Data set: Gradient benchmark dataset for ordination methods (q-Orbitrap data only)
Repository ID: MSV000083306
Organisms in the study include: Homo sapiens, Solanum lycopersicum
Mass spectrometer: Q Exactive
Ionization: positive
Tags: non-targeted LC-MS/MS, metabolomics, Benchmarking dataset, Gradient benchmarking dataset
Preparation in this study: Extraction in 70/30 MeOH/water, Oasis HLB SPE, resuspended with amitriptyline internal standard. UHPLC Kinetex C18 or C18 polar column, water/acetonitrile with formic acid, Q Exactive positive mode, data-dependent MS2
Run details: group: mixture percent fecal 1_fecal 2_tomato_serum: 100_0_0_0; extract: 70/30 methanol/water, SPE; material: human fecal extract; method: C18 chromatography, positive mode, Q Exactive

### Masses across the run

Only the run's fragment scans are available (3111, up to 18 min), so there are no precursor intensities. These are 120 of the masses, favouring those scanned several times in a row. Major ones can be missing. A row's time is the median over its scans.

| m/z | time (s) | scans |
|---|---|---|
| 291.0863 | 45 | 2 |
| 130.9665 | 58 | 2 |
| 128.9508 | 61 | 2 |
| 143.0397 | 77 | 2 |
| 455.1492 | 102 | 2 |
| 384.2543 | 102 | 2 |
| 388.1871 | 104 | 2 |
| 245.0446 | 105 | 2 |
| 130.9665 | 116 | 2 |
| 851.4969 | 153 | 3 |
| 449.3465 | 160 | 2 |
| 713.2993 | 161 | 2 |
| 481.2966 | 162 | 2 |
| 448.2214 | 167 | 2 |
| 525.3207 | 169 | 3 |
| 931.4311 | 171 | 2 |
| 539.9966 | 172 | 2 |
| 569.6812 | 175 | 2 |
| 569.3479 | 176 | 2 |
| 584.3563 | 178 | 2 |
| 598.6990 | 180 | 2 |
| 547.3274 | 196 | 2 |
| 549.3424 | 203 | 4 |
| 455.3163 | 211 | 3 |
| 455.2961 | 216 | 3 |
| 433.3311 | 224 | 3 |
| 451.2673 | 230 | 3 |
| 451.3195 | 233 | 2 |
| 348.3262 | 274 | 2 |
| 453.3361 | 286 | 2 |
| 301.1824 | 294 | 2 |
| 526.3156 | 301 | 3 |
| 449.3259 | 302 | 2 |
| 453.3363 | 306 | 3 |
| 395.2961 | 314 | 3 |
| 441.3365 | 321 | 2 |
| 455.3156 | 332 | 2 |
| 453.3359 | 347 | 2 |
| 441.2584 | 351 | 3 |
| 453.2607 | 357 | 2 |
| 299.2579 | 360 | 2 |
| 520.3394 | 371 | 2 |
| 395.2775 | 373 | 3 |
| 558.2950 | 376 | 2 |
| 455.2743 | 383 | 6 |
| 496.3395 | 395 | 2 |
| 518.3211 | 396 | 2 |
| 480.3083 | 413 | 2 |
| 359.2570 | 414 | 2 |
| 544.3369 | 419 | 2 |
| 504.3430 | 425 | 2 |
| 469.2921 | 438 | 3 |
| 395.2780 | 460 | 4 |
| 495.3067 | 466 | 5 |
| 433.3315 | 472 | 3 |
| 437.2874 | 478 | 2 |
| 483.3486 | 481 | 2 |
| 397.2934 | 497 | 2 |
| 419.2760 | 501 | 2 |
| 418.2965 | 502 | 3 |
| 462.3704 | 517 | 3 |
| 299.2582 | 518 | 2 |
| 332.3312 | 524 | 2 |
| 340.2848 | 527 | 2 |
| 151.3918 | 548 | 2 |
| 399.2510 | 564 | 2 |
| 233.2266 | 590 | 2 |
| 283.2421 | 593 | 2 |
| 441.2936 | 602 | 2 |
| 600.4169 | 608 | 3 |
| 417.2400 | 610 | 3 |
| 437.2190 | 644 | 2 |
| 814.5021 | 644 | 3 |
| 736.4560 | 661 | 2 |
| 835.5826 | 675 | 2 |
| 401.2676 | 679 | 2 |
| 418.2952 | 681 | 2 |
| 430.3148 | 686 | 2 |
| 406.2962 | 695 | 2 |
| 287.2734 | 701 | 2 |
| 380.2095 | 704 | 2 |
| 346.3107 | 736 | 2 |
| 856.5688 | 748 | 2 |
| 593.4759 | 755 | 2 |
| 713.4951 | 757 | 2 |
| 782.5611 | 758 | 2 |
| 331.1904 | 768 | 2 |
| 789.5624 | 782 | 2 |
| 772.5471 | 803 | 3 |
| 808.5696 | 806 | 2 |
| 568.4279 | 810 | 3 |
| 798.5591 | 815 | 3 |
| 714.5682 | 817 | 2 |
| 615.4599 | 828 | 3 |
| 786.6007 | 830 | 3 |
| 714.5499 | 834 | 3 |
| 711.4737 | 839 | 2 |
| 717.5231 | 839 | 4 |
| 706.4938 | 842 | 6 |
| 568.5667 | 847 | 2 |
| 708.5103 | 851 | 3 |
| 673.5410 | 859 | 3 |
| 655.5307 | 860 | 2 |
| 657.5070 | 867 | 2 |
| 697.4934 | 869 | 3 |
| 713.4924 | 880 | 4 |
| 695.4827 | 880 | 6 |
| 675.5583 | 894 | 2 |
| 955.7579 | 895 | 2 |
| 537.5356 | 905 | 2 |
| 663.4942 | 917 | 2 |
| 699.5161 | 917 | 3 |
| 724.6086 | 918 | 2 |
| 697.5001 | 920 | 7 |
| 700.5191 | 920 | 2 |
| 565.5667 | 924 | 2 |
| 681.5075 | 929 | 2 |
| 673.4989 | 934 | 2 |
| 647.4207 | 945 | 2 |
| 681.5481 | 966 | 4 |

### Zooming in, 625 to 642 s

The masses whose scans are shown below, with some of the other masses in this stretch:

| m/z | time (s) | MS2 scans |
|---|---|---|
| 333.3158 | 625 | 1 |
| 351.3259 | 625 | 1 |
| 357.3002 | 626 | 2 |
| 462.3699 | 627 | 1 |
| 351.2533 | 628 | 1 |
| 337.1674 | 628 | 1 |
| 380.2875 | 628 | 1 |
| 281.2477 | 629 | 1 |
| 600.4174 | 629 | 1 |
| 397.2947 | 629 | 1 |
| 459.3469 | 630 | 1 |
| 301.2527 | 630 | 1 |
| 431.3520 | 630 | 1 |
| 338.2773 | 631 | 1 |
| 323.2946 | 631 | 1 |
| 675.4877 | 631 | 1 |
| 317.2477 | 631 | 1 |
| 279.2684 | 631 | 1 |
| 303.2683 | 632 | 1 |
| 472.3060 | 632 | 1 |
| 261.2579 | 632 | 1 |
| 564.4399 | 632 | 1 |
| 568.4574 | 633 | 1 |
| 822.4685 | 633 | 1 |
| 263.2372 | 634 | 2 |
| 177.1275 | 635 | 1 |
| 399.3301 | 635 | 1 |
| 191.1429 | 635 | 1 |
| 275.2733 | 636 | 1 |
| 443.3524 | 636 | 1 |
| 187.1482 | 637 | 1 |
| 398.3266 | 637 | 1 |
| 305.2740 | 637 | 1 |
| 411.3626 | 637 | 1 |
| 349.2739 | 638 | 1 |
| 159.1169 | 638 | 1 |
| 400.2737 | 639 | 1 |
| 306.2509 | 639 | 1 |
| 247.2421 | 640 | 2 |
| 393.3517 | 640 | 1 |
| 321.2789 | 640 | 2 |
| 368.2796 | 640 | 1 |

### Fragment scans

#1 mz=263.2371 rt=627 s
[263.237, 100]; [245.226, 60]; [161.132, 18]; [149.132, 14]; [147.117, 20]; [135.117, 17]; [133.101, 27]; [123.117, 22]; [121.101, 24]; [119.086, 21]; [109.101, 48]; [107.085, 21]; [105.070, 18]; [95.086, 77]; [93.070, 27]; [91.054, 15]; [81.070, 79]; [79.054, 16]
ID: Ion formula C18H31O+; adduct and structure open. (p = 1.00). Class: Fatty Acyls.
Peak formulas, by exact mass: m/z 263.237 precursor; m/z 245.226 C18H29+ (H2O lost); m/z 161.132 C12H17+; m/z 149.132 C11H17+; m/z 147.117 C11H15+; m/z 119.086 C9H11+; m/z 109.101 C8H13+; m/z 107.085 C8H11+; m/z 105.070 C8H9+; m/z 95.086 C7H11+; m/z 93.070 C7H9+; m/z 91.054 C7H7+; m/z 81.070 C6H9+; m/z 79.054 C6H7+

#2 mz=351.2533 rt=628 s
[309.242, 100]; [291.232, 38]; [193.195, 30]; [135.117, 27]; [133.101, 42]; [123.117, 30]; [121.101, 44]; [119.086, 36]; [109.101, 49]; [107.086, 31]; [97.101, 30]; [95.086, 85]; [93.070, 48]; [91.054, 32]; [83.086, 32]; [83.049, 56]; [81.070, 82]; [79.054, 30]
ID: Ion formula C21H35O4+; adduct and structure open. (p = 0.99).
Peak formulas, by exact mass: m/z 309.242 C19H33O3+ (C2H2O lost); m/z 291.232 C19H31O2+ (C2H4O2 lost); m/z 193.195 C14H25+; m/z 119.086 C9H11+; m/z 109.101 C8H13+; m/z 107.086 C8H11+; m/z 97.101 C7H13+; m/z 95.086 C7H11+; m/z 93.070 C7H9+; m/z 91.054 C7H7+; m/z 83.086 C6H11+; m/z 83.049 C5H7O+; m/z 81.070 C6H9+; m/z 79.054 C6H7+

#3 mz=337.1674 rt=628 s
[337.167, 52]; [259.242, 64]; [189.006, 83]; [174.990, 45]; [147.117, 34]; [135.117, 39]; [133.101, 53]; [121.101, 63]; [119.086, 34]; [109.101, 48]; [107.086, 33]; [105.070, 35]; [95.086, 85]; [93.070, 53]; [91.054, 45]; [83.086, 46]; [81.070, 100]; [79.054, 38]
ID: Likely metal adduct ion. A better scan would help confirm this. (p = 0.86)

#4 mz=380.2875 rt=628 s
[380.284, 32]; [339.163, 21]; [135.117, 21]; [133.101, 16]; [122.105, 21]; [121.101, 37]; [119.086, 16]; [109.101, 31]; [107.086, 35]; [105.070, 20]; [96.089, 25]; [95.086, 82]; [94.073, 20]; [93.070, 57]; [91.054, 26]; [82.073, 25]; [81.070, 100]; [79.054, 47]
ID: Low-mass fragments fit 119.086 C9H11+, 109.101 C8H13+, 107.086 C8H11+, 105.070 C8H9+, 95.086 C7H11+, 93.070 C7H9+, 91.054 C7H7+, 81.070 C6H9+, 79.054 C6H7+. Commonly read as 91.054 (benzyl or tropylium), though other structures fit. Formula: undetermined. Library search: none.

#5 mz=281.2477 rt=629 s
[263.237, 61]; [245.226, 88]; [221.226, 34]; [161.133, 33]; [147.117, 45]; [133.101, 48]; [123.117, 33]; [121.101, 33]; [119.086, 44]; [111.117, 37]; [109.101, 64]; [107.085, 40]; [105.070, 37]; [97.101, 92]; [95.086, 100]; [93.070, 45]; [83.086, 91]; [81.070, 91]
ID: Ion formula C18H33O2+; adduct and structure open. (p = 1.00). Class: Fatty Acyls.
Peak formulas, by exact mass: m/z 263.237 C18H31O+ (H2O lost); m/z 245.226 C18H29+ (2 H2O lost); m/z 221.226 C16H29+ (C2H4O2 lost); m/z 147.117 C11H15+; m/z 119.086 C9H11+; m/z 111.117 C8H15+; m/z 109.101 C8H13+; m/z 107.085 C8H11+; m/z 105.070 C8H9+; m/z 97.101 C7H13+; m/z 95.086 C7H11+; m/z 93.070 C7H9+; m/z 83.086 C6H11+; m/z 81.070 C6H9+

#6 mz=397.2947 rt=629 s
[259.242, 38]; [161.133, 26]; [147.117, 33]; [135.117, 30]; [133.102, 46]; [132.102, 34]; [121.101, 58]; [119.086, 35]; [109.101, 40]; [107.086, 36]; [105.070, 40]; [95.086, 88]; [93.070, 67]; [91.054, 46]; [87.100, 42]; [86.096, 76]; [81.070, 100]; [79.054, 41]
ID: Low-mass fragments fit 161.133 C12H17+, 147.117 C11H15+, 132.102 C6H14NO2+, 119.086 C9H11+, 109.101 C8H13+, 107.086 C8H11+, 105.070 C8H9+, 95.086 C7H11+, 93.070 C7H9+, 91.054 C7H7+, 86.096 C5H12N+, 81.070 C6H9+, 79.054 C6H7+. Commonly read as 91.054 (benzyl or tropylium), 86.096 (leucine or isoleucine immonium), though other structures fit. Formula: undetermined. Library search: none.

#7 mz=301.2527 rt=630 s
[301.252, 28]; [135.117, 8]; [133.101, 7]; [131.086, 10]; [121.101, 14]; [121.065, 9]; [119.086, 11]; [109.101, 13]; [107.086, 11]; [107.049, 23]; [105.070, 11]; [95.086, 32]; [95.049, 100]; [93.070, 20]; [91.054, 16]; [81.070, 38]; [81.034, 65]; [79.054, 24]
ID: Ion formula C21H33O+; adduct and structure open. (p = 0.99).
Peak formulas, by exact mass: m/z 301.252 precursor; m/z 131.086 C10H11+; m/z 121.065 C8H9O+; m/z 119.086 C9H11+; m/z 109.101 C8H13+; m/z 107.086 C8H11+; m/z 107.049 C7H7O+; m/z 105.070 C8H9+; m/z 95.086 C7H11+; m/z 95.049 C6H7O+; m/z 93.070 C7H9+; m/z 91.054 C7H7+; m/z 81.070 C6H9+; m/z 81.034 C5H5O+; m/z 79.054 C6H7+

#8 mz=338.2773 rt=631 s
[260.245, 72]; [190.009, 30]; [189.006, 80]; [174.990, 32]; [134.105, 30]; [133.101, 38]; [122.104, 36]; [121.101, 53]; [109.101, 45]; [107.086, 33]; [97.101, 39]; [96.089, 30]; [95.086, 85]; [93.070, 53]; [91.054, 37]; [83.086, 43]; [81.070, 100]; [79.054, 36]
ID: Low-mass fragments fit 109.101 C8H13+, 107.086 C8H11+, 97.101 C7H13+, 95.086 C7H11+, 93.070 C7H9+, 91.054 C7H7+, 83.086 C6H11+, 81.070 C6H9+, 79.054 C6H7+. Commonly read as 91.054 (benzyl or tropylium), though other structures fit. Formula: undetermined. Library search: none.

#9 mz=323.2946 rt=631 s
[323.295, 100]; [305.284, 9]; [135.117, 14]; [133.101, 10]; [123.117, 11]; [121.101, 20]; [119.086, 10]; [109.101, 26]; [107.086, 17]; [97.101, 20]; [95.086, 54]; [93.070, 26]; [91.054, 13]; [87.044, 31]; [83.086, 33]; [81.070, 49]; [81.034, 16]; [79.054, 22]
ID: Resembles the [M+H]+ spectrum of FA 20:2 (m/z 309.2788); the precursor differs by +CH2. 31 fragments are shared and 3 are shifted. Ion C21H39O2+, neutral C21H38O2. Reads as one more CH2 (methylated form or homolog). The formula is firmer than the structure.
Peak formulas, by exact mass: m/z 323.295 precursor; m/z 305.284 C21H37O+ (H2O lost); m/z 119.086 C9H11+; m/z 109.101 C8H13+; m/z 107.086 C8H11+; m/z 97.101 C7H13+; m/z 95.086 C7H11+; m/z 93.070 C7H9+; m/z 91.054 C7H7+; m/z 83.086 C6H11+; m/z 81.070 C6H9+; m/z 79.054 C6H7+

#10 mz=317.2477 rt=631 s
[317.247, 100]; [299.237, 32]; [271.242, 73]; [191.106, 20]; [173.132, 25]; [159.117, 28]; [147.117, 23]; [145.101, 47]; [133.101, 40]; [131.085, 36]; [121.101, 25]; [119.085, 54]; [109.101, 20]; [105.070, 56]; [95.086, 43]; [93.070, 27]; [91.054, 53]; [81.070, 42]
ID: Ion formula C21H33O2+; adduct and structure open. (p = 1.00).
Peak formulas, by exact mass: m/z 317.247 precursor; m/z 299.237 C21H31O+ (H2O lost); m/z 271.242 C20H31+ (CH2O2 lost); m/z 191.106 C12H15O2+; m/z 173.132 C13H17+; m/z 159.117 C12H15+; m/z 147.117 C11H15+; m/z 145.101 C11H13+; m/z 131.085 C10H11+; m/z 119.085 C9H11+; m/z 109.101 C8H13+; m/z 105.070 C8H9+; m/z 95.086 C7H11+; m/z 93.070 C7H9+; m/z 91.054 C7H7+; m/z 81.070 C6H9+

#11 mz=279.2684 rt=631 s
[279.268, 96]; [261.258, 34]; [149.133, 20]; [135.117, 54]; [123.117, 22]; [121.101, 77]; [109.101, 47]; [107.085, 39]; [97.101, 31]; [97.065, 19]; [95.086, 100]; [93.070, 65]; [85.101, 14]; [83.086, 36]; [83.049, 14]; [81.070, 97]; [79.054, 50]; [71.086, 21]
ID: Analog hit: FA 18:1 | [M+H-H2O]+ | delta +14.0157 | +CH2. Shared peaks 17, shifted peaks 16. Ion formula C19H35O+. Suggests one more CH2 (methylated form or homolog).
Peak formulas, by exact mass: m/z 279.268 precursor; m/z 261.258 C19H33+ (H2O lost); m/z 149.133 C11H17+; m/z 109.101 C8H13+; m/z 107.085 C8H11+; m/z 97.101 C7H13+; m/z 97.065 C6H9O+; m/z 95.086 C7H11+; m/z 93.070 C7H9+; m/z 85.101 C6H13+; m/z 83.086 C6H11+; m/z 83.049 C5H7O+; m/z 81.070 C6H9+; m/z 79.054 C6H7+; m/z 71.086 C5H11+

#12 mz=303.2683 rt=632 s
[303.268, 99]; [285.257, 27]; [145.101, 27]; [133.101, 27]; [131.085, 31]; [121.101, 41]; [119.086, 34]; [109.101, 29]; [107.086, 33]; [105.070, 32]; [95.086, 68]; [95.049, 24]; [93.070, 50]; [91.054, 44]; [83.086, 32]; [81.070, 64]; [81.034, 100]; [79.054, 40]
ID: Ion formula C21H35O+; adduct and structure open. (p = 1.00).
Peak formulas, by exact mass: m/z 303.268 precursor; m/z 285.257 C21H33+ (H2O lost); m/z 145.101 C11H13+; m/z 131.085 C10H11+; m/z 119.086 C9H11+; m/z 109.101 C8H13+; m/z 107.086 C8H11+; m/z 105.070 C8H9+; m/z 95.086 C7H11+; m/z 95.049 C6H7O+; m/z 93.070 C7H9+; m/z 91.054 C7H7+; m/z 83.086 C6H11+; m/z 81.070 C6H9+; m/z 81.034 C5H5O+; m/z 79.054 C6H7+

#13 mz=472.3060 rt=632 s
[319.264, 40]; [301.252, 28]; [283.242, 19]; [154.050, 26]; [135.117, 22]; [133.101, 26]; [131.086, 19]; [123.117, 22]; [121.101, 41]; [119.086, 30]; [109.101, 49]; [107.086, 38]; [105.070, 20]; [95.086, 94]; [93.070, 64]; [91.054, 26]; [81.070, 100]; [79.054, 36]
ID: Ion formula C28H42NO5+; adduct and structure open. (p = 0.95).
Peak formulas, by exact mass: m/z 319.264 C21H35O2+; m/z 301.252 C21H33O+; m/z 283.242 C21H31+; m/z 154.050 C7H8NO3+; m/z 131.086 C10H11+; m/z 119.086 C9H11+; m/z 109.101 C8H13+; m/z 107.086 C8H11+; m/z 105.070 C8H9+; m/z 95.086 C7H11+; m/z 93.070 C7H9+; m/z 91.054 C7H7+; m/z 81.070 C6H9+; m/z 79.054 C6H7+

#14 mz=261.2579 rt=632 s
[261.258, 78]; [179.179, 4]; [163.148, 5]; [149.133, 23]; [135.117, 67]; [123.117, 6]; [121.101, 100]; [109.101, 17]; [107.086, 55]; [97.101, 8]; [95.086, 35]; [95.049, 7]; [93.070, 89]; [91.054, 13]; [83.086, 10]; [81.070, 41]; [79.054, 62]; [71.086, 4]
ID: Ion formula C19H33+; adduct and structure open. (p = 1.00).
Peak formulas, by exact mass: m/z 261.258 precursor; m/z 163.148 C12H19+ (C7H14 lost); m/z 149.133 C11H17+; m/z 109.101 C8H13+; m/z 107.086 C8H11+; m/z 97.101 C7H13+; m/z 95.086 C7H11+; m/z 93.070 C7H9+; m/z 91.054 C7H7+; m/z 83.086 C6H11+; m/z 81.070 C6H9+; m/z 79.054 C6H7+

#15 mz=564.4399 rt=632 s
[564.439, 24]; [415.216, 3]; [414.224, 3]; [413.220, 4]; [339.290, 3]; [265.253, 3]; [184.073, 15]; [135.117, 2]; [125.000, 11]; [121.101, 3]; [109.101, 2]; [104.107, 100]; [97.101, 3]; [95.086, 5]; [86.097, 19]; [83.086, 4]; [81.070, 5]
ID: Ion C30H63NO6P+, likely [M+H]+ of C30H62NO6P; structure open. (p = 0.91).
Peak formulas, by exact mass: m/z 564.439 precursor; m/z 184.073 C5H15NO4P+; m/z 125.000 C2H6O4P+; m/z 104.107 C5H14NO+; m/z 95.086 C7H11+; m/z 86.097 C5H12N+; m/z 81.070 C6H9+

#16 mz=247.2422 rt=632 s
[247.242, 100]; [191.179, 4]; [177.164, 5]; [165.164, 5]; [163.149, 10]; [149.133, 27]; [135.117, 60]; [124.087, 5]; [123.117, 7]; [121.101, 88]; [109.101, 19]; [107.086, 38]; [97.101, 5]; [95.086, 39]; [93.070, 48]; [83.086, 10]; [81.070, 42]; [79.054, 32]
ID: Ion formula C18H31+; adduct and structure open. (p = 1.00).
Peak formulas, by exact mass: m/z 247.242 precursor; m/z 191.179 C14H23+ (C4H8 lost); m/z 177.164 C13H21+ (C5H10 lost); m/z 165.164 C12H21+ (C6H10 lost); m/z 163.149 C12H19+ (C6H12 lost); m/z 149.133 C11H17+ (C7H14 lost); m/z 109.101 C8H13+; m/z 107.086 C8H11+; m/z 97.101 C7H13+; m/z 95.086 C7H11+; m/z 93.070 C7H9+; m/z 83.086 C6H11+; m/z 81.070 C6H9+; m/z 79.054 C6H7+

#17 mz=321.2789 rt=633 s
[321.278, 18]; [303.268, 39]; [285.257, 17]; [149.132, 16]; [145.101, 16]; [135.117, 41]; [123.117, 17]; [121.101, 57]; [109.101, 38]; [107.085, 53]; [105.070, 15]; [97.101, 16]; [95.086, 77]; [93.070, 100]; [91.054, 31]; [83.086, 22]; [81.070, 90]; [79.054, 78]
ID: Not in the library, but it fragments like FA 18:4 ethyl ester offset by +16.0313 = +CH4. 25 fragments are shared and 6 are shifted. Formula C21H36O2, [M+H]+. The scaffold is a hypothesis.
Peak formulas, by exact mass: m/z 321.278 precursor; m/z 149.132 C11H17+; m/z 145.101 C11H13+; m/z 109.101 C8H13+; m/z 107.085 C8H11+; m/z 105.070 C8H9+; m/z 97.101 C7H13+; m/z 95.086 C7H11+; m/z 93.070 C7H9+; m/z 91.054 C7H7+; m/z 83.086 C6H11+; m/z 81.070 C6H9+; m/z 79.054 C6H7+

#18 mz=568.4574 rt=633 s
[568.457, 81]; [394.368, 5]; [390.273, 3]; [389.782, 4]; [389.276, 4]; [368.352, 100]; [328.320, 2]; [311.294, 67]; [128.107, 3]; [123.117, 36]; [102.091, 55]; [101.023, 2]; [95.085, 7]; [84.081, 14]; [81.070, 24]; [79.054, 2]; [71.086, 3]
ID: Ion formula C33H62NO6+; adduct and structure open. (p = 0.99). Class: Fatty Acyls.
Peak formulas, by exact mass: m/z 568.457 precursor; m/z 394.368 C25H48NO2+; m/z 368.352 C23H46NO2+; m/z 311.294 C20H39O2+; m/z 102.091 C5H12NO+; m/z 95.085 C7H11+; m/z 84.081 C5H10N+; m/z 81.070 C6H9+

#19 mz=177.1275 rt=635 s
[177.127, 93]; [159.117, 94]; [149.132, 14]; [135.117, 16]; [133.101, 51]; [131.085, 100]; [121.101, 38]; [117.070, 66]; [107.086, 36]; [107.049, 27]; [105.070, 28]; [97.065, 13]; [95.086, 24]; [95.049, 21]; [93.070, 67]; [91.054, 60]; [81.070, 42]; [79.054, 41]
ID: Ion formula C12H17O+; adduct and structure open. (p = 1.00).
Peak formulas, by exact mass: m/z 177.127 precursor; m/z 159.117 C12H15+ (H2O lost); m/z 149.132 C11H17+ (CO lost); m/z 131.085 C10H11+ (C2H6O lost); m/z 117.070 C9H9+ (C3H8O lost); m/z 107.086 C8H11+ (C4H6O lost); m/z 107.049 C7H7O+ (C5H10 lost); m/z 105.070 C8H9+ (C4H8O lost); m/z 97.065 C6H9O+ (C6H8 lost); m/z 95.086 C7H11+ (C5H6O lost); m/z 95.049 C6H7O+ (C6H10 lost); m/z 93.070 C7H9+ (C5H8O lost); m/z 91.054 C7H7+ (C5H10O lost); m/z 81.070 C6H9+ (C6H8O lost); m/z 79.054 C6H7+ (C6H10O lost)

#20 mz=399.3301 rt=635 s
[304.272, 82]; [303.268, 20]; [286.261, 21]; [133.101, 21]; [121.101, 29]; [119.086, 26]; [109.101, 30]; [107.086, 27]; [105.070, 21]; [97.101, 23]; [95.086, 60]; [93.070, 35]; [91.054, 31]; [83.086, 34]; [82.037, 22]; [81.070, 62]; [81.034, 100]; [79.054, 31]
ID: Ion C23H44NO4+, likely [M+NH4]+ of C23H40O4; structure open. The selected precursor is its M+1 isotope peak. (p = 0.83)

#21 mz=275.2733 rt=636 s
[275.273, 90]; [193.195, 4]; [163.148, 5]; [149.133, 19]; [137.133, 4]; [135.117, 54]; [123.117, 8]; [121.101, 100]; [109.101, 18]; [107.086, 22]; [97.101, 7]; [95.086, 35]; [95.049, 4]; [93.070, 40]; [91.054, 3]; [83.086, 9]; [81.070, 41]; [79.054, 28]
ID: Ion formula C20H35+; adduct and structure open. (p = 1.00).
Peak formulas, by exact mass: m/z 275.273 precursor; m/z 193.195 C14H25+ (C6H10 lost); m/z 163.148 C12H19+; m/z 149.133 C11H17+; m/z 109.101 C8H13+; m/z 107.086 C8H11+; m/z 97.101 C7H13+; m/z 95.086 C7H11+; m/z 93.070 C7H9+; m/z 83.086 C6H11+; m/z 81.070 C6H9+; m/z 79.054 C6H7+

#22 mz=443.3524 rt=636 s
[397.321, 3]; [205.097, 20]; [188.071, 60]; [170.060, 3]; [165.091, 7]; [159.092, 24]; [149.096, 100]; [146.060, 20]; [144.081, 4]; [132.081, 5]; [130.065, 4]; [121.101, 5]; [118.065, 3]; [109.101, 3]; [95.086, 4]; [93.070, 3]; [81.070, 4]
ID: Ion formula C29H47O3+; adduct and structure open. A better scan would help confirm this. Much of the strong signal is not assigned to this ion.

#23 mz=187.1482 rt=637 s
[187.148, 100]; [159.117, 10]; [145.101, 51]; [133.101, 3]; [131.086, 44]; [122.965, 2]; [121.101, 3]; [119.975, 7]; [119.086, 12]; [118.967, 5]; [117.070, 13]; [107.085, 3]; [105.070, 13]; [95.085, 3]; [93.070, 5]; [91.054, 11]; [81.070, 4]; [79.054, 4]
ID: Ion formula C14H19+; adduct and structure open. (p = 0.99).
Peak formulas, by exact mass: m/z 187.148 precursor; m/z 159.117 C12H15+ (C2H4 lost); m/z 145.101 C11H13+ (C3H6 lost); m/z 131.086 C10H11+ (C4H8 lost); m/z 119.086 C9H11+ (C5H8 lost); m/z 117.070 C9H9+ (C5H10 lost); m/z 107.085 C8H11+ (C6H8 lost); m/z 105.070 C8H9+ (C6H10 lost); m/z 95.085 C7H11+ (C7H8 lost); m/z 93.070 C7H9+ (C7H10 lost); m/z 91.054 C7H7+ (C7H12 lost); m/z 81.070 C6H9+; m/z 79.054 C6H7+

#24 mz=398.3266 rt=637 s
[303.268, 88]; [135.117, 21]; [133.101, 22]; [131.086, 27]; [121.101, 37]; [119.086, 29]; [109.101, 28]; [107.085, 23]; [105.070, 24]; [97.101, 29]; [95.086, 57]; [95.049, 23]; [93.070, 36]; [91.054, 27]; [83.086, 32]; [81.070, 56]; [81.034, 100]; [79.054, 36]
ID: Ion formula C23H44NO4+; adduct and structure open. (p = 1.00).
Peak formulas, by exact mass: m/z 303.268 C21H35O+; m/z 131.086 C10H11+; m/z 119.086 C9H11+; m/z 109.101 C8H13+; m/z 107.085 C8H11+; m/z 105.070 C8H9+; m/z 97.101 C7H13+; m/z 95.086 C7H11+; m/z 95.049 C6H7O+; m/z 93.070 C7H9+; m/z 91.054 C7H7+; m/z 83.086 C6H11+; m/z 81.070 C6H9+; m/z 81.034 C5H5O+; m/z 79.054 C6H7+

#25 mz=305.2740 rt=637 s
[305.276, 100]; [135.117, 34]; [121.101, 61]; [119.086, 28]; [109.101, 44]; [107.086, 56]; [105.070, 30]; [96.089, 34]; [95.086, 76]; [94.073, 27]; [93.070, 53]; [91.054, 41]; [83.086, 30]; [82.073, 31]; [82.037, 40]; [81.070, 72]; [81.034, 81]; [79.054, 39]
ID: Low-mass fragments fit 105.070 C8H9+, 95.086 C7H11+, 93.070 C7H9+, 91.054 C7H7+, 83.086 C6H11+, 81.070 C6H9+, 81.034 C5H5O+, 79.054 C6H7+. Commonly read as 91.054 (benzyl or tropylium), though other structures fit. Formula: undetermined. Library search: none.

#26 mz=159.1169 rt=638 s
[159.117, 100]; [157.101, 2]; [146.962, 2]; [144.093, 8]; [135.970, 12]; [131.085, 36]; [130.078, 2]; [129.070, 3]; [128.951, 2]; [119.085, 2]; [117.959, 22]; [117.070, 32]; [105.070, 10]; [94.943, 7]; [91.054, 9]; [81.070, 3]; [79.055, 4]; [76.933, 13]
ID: Ion formula C12H15+; adduct and structure open. (p = 0.96).
Peak formulas, by exact mass: m/z 159.117 precursor; m/z 144.093 C11H12+•; m/z 131.085 C10H11+ (C2H4 lost); m/z 129.070 C10H9+ (C2H6 lost); m/z 119.085 C9H11+ (C3H4 lost); m/z 117.070 C9H9+ (C3H6 lost); m/z 105.070 C8H9+ (C4H6 lost); m/z 91.054 C7H7+ (C5H8 lost); m/z 81.070 C6H9+ (C6H6 lost); m/z 79.055 C6H7+ (C6H8 lost)

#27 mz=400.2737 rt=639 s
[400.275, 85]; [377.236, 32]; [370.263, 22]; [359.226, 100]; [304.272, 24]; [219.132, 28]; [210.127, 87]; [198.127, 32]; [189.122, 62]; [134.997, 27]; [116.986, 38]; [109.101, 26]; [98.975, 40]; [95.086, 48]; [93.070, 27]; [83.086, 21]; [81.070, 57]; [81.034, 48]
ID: Losses from the precursor: CH2O to 370.263. Low-mass fragments fit 109.101 C8H13+, 95.086 C7H11+, 93.070 C7H9+, 83.086 C6H11+, 81.070 C6H9+, 81.034 C5H5O+. Formula: undetermined. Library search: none.

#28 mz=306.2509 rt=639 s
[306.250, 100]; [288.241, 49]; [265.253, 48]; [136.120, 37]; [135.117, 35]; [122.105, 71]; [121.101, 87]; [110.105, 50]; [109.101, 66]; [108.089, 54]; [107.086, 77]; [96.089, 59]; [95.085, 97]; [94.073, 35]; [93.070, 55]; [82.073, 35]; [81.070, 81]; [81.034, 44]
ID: Losses from the precursor: H2O to 288.241. Low-mass fragments fit 109.101 C8H13+, 95.085 C7H11+, 93.070 C7H9+, 81.070 C6H9+, 81.034 C5H5O+. Formula: undetermined. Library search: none.

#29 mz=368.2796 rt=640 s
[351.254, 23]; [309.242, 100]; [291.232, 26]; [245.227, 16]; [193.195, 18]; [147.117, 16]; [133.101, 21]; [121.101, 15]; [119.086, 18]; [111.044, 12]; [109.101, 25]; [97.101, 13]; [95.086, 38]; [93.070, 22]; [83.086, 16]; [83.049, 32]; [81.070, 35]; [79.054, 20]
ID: Ion formula C21H38NO4+; adduct and structure open. (p = 1.00).
Peak formulas, by exact mass: m/z 351.254 C21H35O4+ (NH3 lost); m/z 309.242 C19H33O3+ (C2H5NO lost); m/z 291.232 C19H31O2+ (C2H7NO2 lost); m/z 245.227 C18H29+; m/z 193.195 C14H25+; m/z 147.117 C11H15+; m/z 119.086 C9H11+; m/z 111.044 C6H7O2+; m/z 109.101 C8H13+; m/z 97.101 C7H13+; m/z 95.086 C7H11+; m/z 93.070 C7H9+; m/z 83.086 C6H11+; m/z 83.049 C5H7O+; m/z 81.070 C6H9+; m/z 79.054 C6H7+

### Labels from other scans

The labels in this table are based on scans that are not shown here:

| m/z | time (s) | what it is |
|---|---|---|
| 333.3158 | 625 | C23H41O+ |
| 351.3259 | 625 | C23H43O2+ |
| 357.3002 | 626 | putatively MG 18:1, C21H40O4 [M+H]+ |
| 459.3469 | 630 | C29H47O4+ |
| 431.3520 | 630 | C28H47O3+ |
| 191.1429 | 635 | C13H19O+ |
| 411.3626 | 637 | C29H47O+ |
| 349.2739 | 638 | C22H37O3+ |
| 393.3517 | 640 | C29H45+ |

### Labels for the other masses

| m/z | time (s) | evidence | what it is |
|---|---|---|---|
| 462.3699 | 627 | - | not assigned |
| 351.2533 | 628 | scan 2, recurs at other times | C21H35O4+ (perhaps background, or a peak's tail) |
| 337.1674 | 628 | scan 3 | probably a metal adduct ion |
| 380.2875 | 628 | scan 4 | not assigned |
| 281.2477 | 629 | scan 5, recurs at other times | C18H33O2+ (perhaps background, or a peak's tail) |
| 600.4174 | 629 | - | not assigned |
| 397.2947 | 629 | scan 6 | not assigned |
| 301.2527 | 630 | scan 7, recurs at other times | C21H33O+ (perhaps background, or a peak's tail) |
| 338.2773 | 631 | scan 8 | not assigned |
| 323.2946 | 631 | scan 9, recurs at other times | probably C21H38O2 [M+H]+ (perhaps background, or a peak's tail) |
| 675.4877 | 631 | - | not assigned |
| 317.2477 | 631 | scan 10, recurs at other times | C21H33O2+ (perhaps background, or a peak's tail) |
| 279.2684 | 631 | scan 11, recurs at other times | C19H35O+ (perhaps background, or a peak's tail) |
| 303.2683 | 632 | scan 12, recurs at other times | C21H35O+ (perhaps background, or a peak's tail) |
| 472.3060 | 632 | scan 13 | C28H42NO5+ |
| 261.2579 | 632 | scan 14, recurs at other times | C19H33+ (perhaps background, or a peak's tail) |
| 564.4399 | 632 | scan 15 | probably C30H62NO6P [M+H]+ |
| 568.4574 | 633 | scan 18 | C33H62NO6+ |
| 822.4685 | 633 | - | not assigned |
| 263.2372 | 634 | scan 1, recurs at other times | C18H31O+ (perhaps background, or a peak's tail) |
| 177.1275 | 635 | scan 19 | C12H17O+ |
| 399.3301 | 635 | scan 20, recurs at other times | perhaps an isotope peak of C23H44NO4+ (perhaps background, or a peak's tail) |
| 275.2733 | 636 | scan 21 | C20H35+ |
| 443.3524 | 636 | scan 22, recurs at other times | probably C29H47O3+ (the spectrum may be mixed) (perhaps background, or a peak's tail) |
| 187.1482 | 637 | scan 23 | C14H19+ |
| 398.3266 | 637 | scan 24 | C23H44NO4+ |
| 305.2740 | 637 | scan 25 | not assigned |
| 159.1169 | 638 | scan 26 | C12H15+ |
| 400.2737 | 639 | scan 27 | not assigned |
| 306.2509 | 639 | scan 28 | not assigned |
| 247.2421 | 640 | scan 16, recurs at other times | C18H31+ (perhaps background, or a peak's tail) |
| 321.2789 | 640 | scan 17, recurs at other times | probably C21H36O2 [M+H]+ (perhaps background, or a peak's tail) |
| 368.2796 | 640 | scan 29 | C21H38NO4+ |